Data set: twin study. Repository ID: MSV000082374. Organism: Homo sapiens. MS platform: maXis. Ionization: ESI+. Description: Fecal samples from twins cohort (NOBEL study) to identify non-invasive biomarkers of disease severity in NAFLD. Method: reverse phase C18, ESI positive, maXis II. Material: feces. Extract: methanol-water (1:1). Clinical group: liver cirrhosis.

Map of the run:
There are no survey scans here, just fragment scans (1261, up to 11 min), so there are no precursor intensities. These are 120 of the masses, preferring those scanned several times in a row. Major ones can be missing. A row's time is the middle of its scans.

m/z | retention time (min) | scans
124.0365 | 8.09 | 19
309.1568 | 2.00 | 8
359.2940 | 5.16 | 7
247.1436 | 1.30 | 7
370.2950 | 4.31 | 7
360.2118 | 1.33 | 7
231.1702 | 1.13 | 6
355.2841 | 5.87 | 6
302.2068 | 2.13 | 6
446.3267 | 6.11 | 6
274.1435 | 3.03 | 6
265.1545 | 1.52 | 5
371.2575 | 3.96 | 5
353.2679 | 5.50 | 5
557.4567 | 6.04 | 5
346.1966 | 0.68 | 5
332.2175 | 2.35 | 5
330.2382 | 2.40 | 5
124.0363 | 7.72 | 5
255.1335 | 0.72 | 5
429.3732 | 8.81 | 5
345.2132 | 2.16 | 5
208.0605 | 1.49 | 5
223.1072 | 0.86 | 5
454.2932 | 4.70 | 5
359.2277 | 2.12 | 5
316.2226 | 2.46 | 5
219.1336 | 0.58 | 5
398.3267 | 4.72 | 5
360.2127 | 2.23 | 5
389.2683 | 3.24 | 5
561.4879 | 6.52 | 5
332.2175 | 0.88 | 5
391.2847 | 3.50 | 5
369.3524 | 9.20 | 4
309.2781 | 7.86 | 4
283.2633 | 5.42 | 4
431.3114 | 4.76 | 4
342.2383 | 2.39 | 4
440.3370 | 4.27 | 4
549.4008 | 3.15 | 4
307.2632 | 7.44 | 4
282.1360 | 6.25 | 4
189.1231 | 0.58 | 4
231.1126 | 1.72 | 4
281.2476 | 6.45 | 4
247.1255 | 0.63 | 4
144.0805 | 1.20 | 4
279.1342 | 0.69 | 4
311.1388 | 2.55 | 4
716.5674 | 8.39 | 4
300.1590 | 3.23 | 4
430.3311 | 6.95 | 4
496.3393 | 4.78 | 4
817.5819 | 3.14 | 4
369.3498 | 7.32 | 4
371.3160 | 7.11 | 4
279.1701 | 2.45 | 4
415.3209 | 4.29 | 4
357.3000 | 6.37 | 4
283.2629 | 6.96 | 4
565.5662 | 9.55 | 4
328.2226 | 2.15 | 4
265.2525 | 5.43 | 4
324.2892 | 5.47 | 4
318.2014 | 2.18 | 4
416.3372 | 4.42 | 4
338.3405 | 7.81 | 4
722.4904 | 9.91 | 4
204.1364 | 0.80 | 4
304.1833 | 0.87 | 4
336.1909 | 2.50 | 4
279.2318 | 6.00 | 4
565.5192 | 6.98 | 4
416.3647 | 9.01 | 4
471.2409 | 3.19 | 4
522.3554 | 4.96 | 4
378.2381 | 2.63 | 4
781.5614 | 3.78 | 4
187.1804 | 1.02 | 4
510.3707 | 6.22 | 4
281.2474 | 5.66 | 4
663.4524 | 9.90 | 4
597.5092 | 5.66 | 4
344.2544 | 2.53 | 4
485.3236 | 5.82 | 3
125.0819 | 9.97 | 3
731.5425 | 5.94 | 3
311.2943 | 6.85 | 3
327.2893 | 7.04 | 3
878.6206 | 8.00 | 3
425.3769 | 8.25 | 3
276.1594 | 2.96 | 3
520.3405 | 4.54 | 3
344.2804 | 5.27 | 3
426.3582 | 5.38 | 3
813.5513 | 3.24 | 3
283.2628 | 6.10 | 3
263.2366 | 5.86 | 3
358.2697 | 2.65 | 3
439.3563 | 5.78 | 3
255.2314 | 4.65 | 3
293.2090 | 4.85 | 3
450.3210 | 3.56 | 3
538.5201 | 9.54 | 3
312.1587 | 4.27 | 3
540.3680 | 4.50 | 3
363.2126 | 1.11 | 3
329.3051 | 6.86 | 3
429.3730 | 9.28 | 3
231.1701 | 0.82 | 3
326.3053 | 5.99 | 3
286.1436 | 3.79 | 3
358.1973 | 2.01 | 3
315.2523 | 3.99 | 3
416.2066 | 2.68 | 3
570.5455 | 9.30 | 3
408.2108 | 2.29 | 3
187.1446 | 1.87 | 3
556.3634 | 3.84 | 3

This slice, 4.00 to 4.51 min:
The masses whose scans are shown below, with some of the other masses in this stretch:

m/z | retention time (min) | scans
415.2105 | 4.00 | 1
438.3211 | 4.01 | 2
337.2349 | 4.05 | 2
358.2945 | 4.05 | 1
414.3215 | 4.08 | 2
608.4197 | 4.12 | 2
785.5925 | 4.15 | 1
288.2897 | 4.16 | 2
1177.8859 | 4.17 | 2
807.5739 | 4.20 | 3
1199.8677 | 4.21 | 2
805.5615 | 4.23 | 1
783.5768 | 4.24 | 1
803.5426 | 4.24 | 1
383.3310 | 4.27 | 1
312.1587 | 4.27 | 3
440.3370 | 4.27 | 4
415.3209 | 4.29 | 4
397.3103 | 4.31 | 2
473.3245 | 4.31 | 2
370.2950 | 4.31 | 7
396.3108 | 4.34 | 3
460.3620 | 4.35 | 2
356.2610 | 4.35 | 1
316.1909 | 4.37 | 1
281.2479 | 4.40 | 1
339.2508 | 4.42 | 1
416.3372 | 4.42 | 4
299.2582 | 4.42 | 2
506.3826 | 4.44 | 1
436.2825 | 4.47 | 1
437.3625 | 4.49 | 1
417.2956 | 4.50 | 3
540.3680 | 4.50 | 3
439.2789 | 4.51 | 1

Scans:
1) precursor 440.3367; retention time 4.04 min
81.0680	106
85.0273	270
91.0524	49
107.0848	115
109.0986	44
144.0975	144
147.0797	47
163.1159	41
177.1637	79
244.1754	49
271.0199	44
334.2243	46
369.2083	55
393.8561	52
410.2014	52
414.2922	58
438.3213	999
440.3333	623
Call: Ion formula probably C25H46NO5+.

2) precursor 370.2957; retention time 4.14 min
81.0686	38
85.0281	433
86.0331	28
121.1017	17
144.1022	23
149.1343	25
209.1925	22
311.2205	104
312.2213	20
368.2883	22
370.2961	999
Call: Level 3: CAR 14:1 | C21H39NO4 | [M+H]+.
Peaks:
85.0281 C4H5O2+
144.1022 C7H14NO2+
311.2205 C18H31O4+ (loss of C3H9N)
370.2961 C21H40NO4+ (precursor)

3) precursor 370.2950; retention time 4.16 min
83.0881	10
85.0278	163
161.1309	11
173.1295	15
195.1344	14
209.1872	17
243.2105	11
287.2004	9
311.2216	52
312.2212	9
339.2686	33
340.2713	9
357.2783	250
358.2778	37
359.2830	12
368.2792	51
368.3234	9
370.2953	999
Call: Ion formula probably C21H40NO4+.

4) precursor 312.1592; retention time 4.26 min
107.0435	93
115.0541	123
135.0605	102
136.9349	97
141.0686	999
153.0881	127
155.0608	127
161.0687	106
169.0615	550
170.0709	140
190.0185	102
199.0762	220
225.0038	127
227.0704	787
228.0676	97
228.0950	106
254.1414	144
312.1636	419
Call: Composition C19H22NO3+; not identified further. Confidence 0.97. Likely class: Benzodioxoles.
Peaks:
115.0541 C9H7+
141.0686 C11H9+
227.0704 C14H11O3+ (loss of C5H11N)

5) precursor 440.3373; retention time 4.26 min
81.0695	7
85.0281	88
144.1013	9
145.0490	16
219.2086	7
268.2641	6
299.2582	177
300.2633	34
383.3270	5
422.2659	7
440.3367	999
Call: CAR 18:2;O, C25H45NO5, [M+H]+; acylcarnitine by its class-specific fragments.
Peaks:
81.0695 C6H9+
85.0281 C4H5O2+
144.1013 C7H14NO2+
145.0490 C6H9O4+
299.2582 C18H35O3+
440.3367 C25H46NO5+ (precursor)

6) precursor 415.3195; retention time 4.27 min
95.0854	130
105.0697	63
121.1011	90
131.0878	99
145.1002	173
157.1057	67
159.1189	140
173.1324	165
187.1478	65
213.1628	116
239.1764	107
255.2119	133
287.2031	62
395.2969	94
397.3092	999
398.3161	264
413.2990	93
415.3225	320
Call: [M+H-2H2O]+ of C27H46O5; probably trihydroxycholestanoic acid, CC(CCCC(C)C1CCC2C3C(O)CC4CC(O)CCC4(C)C3CC(O)C12C)C(=O)O or a near isomer. Confidence 0.75. Likely class: Steroids and steroid derivatives.
Possible structures for C27H46O5 [M+H-2H2O]+ (probability):
trihydroxycholestanoic acid, CC(CCCC(C)C1CCC2C3C(O)CC4CC(O)CCC4(C)C3CC(O)C12C)C(=O)O, p=21%
CC(CCCC(C)C1CC(O)C2C3C(O)CC4CC(O)CCC4(C)C3CCC12C)C(=O)O, p=4%
CCC1C(O)C2C(CC(O)C3(C)C(C(C)CC(C)C(=O)O)CCC23)C2(C)CCC(O)CC12, p=3%
other, p=72%
Peaks:
95.0854 C7H11+
105.0697 C8H9+
121.1011 C9H13+
145.1002 C11H13+
173.1324 C13H17+
187.1478 C14H19+
213.1628 C16H21+
397.3092 C27H41O2+ (loss of H2O)
398.3161 C27H42O2+•
415.3225 C27H43O3+ (precursor)

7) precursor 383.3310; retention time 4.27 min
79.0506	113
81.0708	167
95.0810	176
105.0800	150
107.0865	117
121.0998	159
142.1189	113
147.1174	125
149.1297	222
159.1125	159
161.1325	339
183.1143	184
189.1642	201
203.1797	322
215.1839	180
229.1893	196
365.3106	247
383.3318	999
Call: Ion formula probably C27H43O+.

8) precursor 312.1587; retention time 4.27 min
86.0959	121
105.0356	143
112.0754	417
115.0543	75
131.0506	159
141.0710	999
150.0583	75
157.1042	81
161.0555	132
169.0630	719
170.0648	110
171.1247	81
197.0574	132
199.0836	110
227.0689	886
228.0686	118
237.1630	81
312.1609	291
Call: Composition C19H22NO3+; not identified further. A better scan would help confirm this.

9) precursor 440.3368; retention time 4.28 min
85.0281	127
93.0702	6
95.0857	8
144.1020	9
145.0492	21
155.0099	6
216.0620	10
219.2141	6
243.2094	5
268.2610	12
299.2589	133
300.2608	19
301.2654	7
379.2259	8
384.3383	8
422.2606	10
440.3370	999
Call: Level 3: CAR 18:2;O | C25H45NO5 | [M+H]+.
Peaks:
85.0281 C4H5O2+
93.0702 C7H9+
95.0857 C7H11+
144.1020 C7H14NO2+
145.0492 C6H9O4+
440.3370 C25H46NO5+ (precursor)

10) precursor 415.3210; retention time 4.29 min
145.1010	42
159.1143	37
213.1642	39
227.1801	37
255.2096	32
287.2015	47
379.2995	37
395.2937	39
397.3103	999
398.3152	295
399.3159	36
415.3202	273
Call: [M+H-2H2O]+, C27H46O5, C(CC(C)C(=O)O)CC(C)C1CCC2C3C(O)CC4CC(O)CCC4(C)C3CC(O)C12C, trihydroxycholestanoic acid [level 2]. Class: Lipids and lipid-like molecules / Steroids and steroid derivatives.
Peaks:
145.1010 C11H13+
213.1642 C16H21+
255.2096 C19H27+
379.2995 C27H39O+ (loss of 2 H2O)
397.3103 C27H41O2+ (loss of H2O)
415.3202 C27H43O3+ (precursor)

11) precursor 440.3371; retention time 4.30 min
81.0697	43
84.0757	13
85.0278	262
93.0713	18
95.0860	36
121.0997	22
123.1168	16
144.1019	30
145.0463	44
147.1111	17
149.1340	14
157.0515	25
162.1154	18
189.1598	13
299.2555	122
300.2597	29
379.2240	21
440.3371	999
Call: CAR 18:2;O, C25H45NO5, [M+H]+; acylcarnitine by its class-specific fragments.
Peaks:
81.0697 C6H9+
85.0278 C4H5O2+
95.0860 C7H11+
123.1168 C9H15+
144.1019 C7H14NO2+
440.3371 C25H46NO5+ (precursor)

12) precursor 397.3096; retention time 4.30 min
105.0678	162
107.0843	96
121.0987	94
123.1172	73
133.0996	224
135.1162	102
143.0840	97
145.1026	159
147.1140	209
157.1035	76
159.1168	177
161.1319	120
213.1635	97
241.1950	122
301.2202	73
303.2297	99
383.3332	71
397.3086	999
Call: Composition C27H41O2+; not identified further.

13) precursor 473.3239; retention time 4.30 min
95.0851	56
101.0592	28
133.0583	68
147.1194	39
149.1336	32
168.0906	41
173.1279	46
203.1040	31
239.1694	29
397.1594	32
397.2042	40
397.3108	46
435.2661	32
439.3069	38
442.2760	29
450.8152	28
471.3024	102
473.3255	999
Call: Low-mass fragments fit 95.0851 C7H11+.

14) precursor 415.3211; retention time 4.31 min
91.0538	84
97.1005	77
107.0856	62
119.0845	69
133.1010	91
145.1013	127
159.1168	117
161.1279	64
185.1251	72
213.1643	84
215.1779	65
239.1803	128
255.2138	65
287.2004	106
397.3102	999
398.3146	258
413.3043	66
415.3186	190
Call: Composition C27H43O3+; not identified further. Confidence 1.00. Likely class: Steroids and steroid derivatives.
Peaks:
91.0538 C7H7+
97.1005 C7H13+
107.0856 C8H11+
119.0845 C9H11+
133.1010 C10H13+
145.1013 C11H13+
159.1168 C12H15+
213.1643 C16H21+
215.1779 C16H23+
287.2004 C19H27O2+
397.3102 C27H41O2+ (loss of H2O)
415.3186 C27H43O3+ (precursor)

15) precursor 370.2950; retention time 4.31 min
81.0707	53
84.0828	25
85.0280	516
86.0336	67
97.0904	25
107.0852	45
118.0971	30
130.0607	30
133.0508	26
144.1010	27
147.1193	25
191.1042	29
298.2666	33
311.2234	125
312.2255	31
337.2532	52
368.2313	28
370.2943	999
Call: Level 3: CAR 14:1 | C21H39NO4 | [M+H]+.
Peaks:
85.0280 C4H5O2+
107.0852 C8H11+
144.1010 C7H14NO2+
370.2943 C21H40NO4+ (precursor)

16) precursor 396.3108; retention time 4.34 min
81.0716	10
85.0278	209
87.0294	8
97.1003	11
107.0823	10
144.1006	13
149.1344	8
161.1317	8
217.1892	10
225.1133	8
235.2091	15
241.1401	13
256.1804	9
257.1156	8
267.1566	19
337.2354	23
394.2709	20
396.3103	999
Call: Level 3: CAR 16:2 | C23H41NO4 | [M+H]+.
Peaks:
85.0278 C4H5O2+
97.1003 C7H13+
144.1006 C7H14NO2+
161.1317 C12H17+
337.2354 C20H33O4+ (loss of C3H9N)
396.3103 C23H42NO4+ (precursor)

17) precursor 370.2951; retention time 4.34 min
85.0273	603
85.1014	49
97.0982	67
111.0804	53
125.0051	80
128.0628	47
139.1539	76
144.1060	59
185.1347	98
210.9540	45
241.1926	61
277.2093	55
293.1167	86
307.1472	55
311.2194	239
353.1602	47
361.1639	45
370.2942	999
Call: Composition C21H40NO4+; not identified further. Confidence 0.94.
Peaks:
85.0273 C4H5O2+
85.1014 C6H13+
111.0804 C7H11O+
311.2194 C18H31O4+ (loss of C3H9N)
370.2942 C21H40NO4+ (precursor)

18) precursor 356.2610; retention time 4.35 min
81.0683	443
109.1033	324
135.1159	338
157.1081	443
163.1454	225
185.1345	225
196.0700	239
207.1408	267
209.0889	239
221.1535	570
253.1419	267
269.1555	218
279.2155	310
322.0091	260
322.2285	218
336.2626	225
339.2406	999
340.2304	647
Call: Ion formula probably C20H38NO2S+. A better scan would help confirm this. Much of the strong signal is not assigned to this ion.

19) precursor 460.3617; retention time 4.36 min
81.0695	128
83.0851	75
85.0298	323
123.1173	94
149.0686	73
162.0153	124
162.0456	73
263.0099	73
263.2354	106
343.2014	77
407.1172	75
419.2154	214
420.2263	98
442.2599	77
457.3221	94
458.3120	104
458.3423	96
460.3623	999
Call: Low-mass fragments fit 123.1173 C9H15+, 83.0851 C6H11+, 81.0695 C6H9+.

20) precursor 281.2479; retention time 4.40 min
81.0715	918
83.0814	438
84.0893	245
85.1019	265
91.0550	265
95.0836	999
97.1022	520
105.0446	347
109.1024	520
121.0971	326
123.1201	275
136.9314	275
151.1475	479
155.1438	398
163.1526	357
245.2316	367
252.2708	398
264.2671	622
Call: Ion formula probably C18H33O2+. Much of the strong signal is not assigned to this ion.

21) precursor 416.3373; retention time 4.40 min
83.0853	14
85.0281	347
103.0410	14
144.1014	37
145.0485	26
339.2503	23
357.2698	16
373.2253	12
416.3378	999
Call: acylcarnitine; CAR 16:0;O; C23H45NO5; [M+H]+.
Peaks:
85.0281 C4H5O2+
144.1014 C7H14NO2+
145.0485 C6H9O4+
339.2503 C20H35O4+
416.3378 C23H46NO5+ (precursor)

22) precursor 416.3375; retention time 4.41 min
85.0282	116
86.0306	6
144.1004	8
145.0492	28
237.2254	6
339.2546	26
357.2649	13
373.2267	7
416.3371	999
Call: [M+H]+ of CAR 16:0;O, C23H45NO5 (rule-based lipid annotation). Only the carbons, unsaturation and extra oxygens of the chain are known.
Peaks:
85.0282 C4H5O2+
145.0492 C6H9O4+
416.3371 C23H46NO5+ (precursor)

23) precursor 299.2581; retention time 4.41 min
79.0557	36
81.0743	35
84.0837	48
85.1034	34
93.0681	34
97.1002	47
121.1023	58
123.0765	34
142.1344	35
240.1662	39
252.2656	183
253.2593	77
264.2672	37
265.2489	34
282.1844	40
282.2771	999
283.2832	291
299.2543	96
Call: Ion formula probably C18H35O3+. Much of the strong signal is not assigned to this ion.

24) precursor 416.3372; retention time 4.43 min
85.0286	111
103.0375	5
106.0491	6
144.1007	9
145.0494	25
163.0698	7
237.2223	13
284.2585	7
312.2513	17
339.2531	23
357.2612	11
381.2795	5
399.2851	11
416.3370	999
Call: Level 3: CAR 16:0;O | C23H45NO5 | [M+H]+.
Peaks:
85.0286 C4H5O2+
106.0491 C3H8NO3+
144.1007 C7H14NO2+
145.0494 C6H9O4+
284.2585 C17H34NO2+
312.2513 C18H34NO3+
339.2531 C20H35O4+
357.2612 C20H37O5+ (loss of C3H9N)
416.3370 C23H46NO5+ (precursor)

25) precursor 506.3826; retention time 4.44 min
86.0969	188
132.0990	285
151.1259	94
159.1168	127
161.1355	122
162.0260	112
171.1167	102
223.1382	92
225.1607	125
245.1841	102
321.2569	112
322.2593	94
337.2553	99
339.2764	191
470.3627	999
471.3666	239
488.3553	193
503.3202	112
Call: C30H52NO5+; most likely C30H51NO5 as [M+H]+. No structure assigned. Confidence 0.74. Likely class: Steroids and steroid derivatives.
Possible structures for C30H51NO5 [M+H]+ (probability):
leucinodeoxycholic acid, CC(C)CC(NC(=O)CCC(C)C1CCC2C3CCC4CC(O)CCC4(C)C3CC(O)C12C)C(=O)O, p=12%
Ile-CDCA, CCC(C)C(NC(=O)CCC(C)C1CCC2C3C(O)CC4CC(O)CCC4(C)C3CCC12C)C(=O)O, p=7%
CC(C)CC(NC(=O)CCC(C)C1CCC2C3CC(O)C4CC(O)CCC4(C)C3CCC12C)C(=O)O (in silico), p=5%
COC(=O)C(NC(=O)CCC(C)C1CCC2C3C(O)CC4CC(O)CCC4(C)C3CCC12C)C(C)C, p=4%
other, p=72%
Peaks:
86.0969 C5H12N+
159.1168 C12H15+
171.1167 C13H15+
322.2593 C16H36NO5+
470.3627 C30H48NO3+ (loss of 2 H2O)

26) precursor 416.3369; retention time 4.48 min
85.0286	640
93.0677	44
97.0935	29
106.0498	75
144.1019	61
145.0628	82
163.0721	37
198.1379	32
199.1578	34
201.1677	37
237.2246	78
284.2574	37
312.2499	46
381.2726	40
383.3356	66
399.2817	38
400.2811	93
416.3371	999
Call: Lipid: CAR 16:0;O (C23H45NO5, [M+H]+).
Peaks:
85.0286 C4H5O2+
106.0498 C3H8NO3+
144.1019 C7H14NO2+
284.2574 C17H34NO2+
416.3371 C23H46NO5+ (precursor)

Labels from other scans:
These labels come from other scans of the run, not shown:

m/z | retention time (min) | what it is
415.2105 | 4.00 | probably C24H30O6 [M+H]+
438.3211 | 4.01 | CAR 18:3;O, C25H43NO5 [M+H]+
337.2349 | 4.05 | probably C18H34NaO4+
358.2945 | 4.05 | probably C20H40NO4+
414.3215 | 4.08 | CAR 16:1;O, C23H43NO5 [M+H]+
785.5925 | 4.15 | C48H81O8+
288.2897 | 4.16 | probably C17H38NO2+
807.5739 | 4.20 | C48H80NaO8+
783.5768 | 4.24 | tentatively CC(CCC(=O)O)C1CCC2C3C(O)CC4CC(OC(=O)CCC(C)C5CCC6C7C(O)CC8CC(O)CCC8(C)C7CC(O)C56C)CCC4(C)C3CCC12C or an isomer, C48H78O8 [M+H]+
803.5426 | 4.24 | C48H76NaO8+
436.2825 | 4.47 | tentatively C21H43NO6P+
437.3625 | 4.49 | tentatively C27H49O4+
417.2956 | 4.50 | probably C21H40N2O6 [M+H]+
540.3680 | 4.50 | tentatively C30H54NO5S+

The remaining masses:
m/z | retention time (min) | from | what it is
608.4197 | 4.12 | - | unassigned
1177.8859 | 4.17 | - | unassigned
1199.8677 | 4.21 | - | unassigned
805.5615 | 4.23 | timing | probably [M+Na]+ of the molecule that gives 783.5768 (C48H78O8)
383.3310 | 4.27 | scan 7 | tentatively C27H43O+
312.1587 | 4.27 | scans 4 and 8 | C19H22NO3+
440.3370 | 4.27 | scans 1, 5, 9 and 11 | CAR 18:2;O, C25H45NO5 [M+H]+
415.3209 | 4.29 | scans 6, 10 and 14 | likely trihydroxycholestanoic acid or an isomer, C27H46O5 [M+H-2H2O]+
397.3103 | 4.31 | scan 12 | probably C27H41O2+
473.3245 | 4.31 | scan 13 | unassigned
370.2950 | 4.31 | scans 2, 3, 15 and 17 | CAR 14:1, C21H39NO4 [M+H]+
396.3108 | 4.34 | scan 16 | CAR 16:2, C23H41NO4 [M+H]+
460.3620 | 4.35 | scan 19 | unassigned
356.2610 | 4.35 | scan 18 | tentatively C20H38NO2S+ (the spectrum may be mixed)
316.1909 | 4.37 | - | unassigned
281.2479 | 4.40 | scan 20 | tentatively C18H33O2+ (the spectrum may be mixed)
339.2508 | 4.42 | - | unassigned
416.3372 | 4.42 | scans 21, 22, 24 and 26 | CAR 16:0;O, C23H45NO5 [M+H]+
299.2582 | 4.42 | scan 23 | tentatively C18H35O3+ (the spectrum may be mixed)
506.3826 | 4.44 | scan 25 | probably C30H51NO5 [M+H]+
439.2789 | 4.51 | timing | probably [M+Na]+ of the molecule that gives 417.2956 (C21H40N2O6)

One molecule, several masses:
- At 4.24 min, 2 masses probably come from one molecule, tentatively CC(CCC(=O)O)C1CCC2C3C(O)CC4CC(OC(=O)CCC(C)C5CCC6C7C(O)CC8CC(O)CCC8(C)C7CC(O)C56C)CCC4(C)C3CCC12C or an isomer (C48H78O8): 783.5768 [M+H]+ and 805.5615 [M+Na]+.
- At 4.50 min, 2 masses probably come from one molecule, C21H40N2O6: 417.2956 [M+H]+ and 439.2789 [M+Na]+.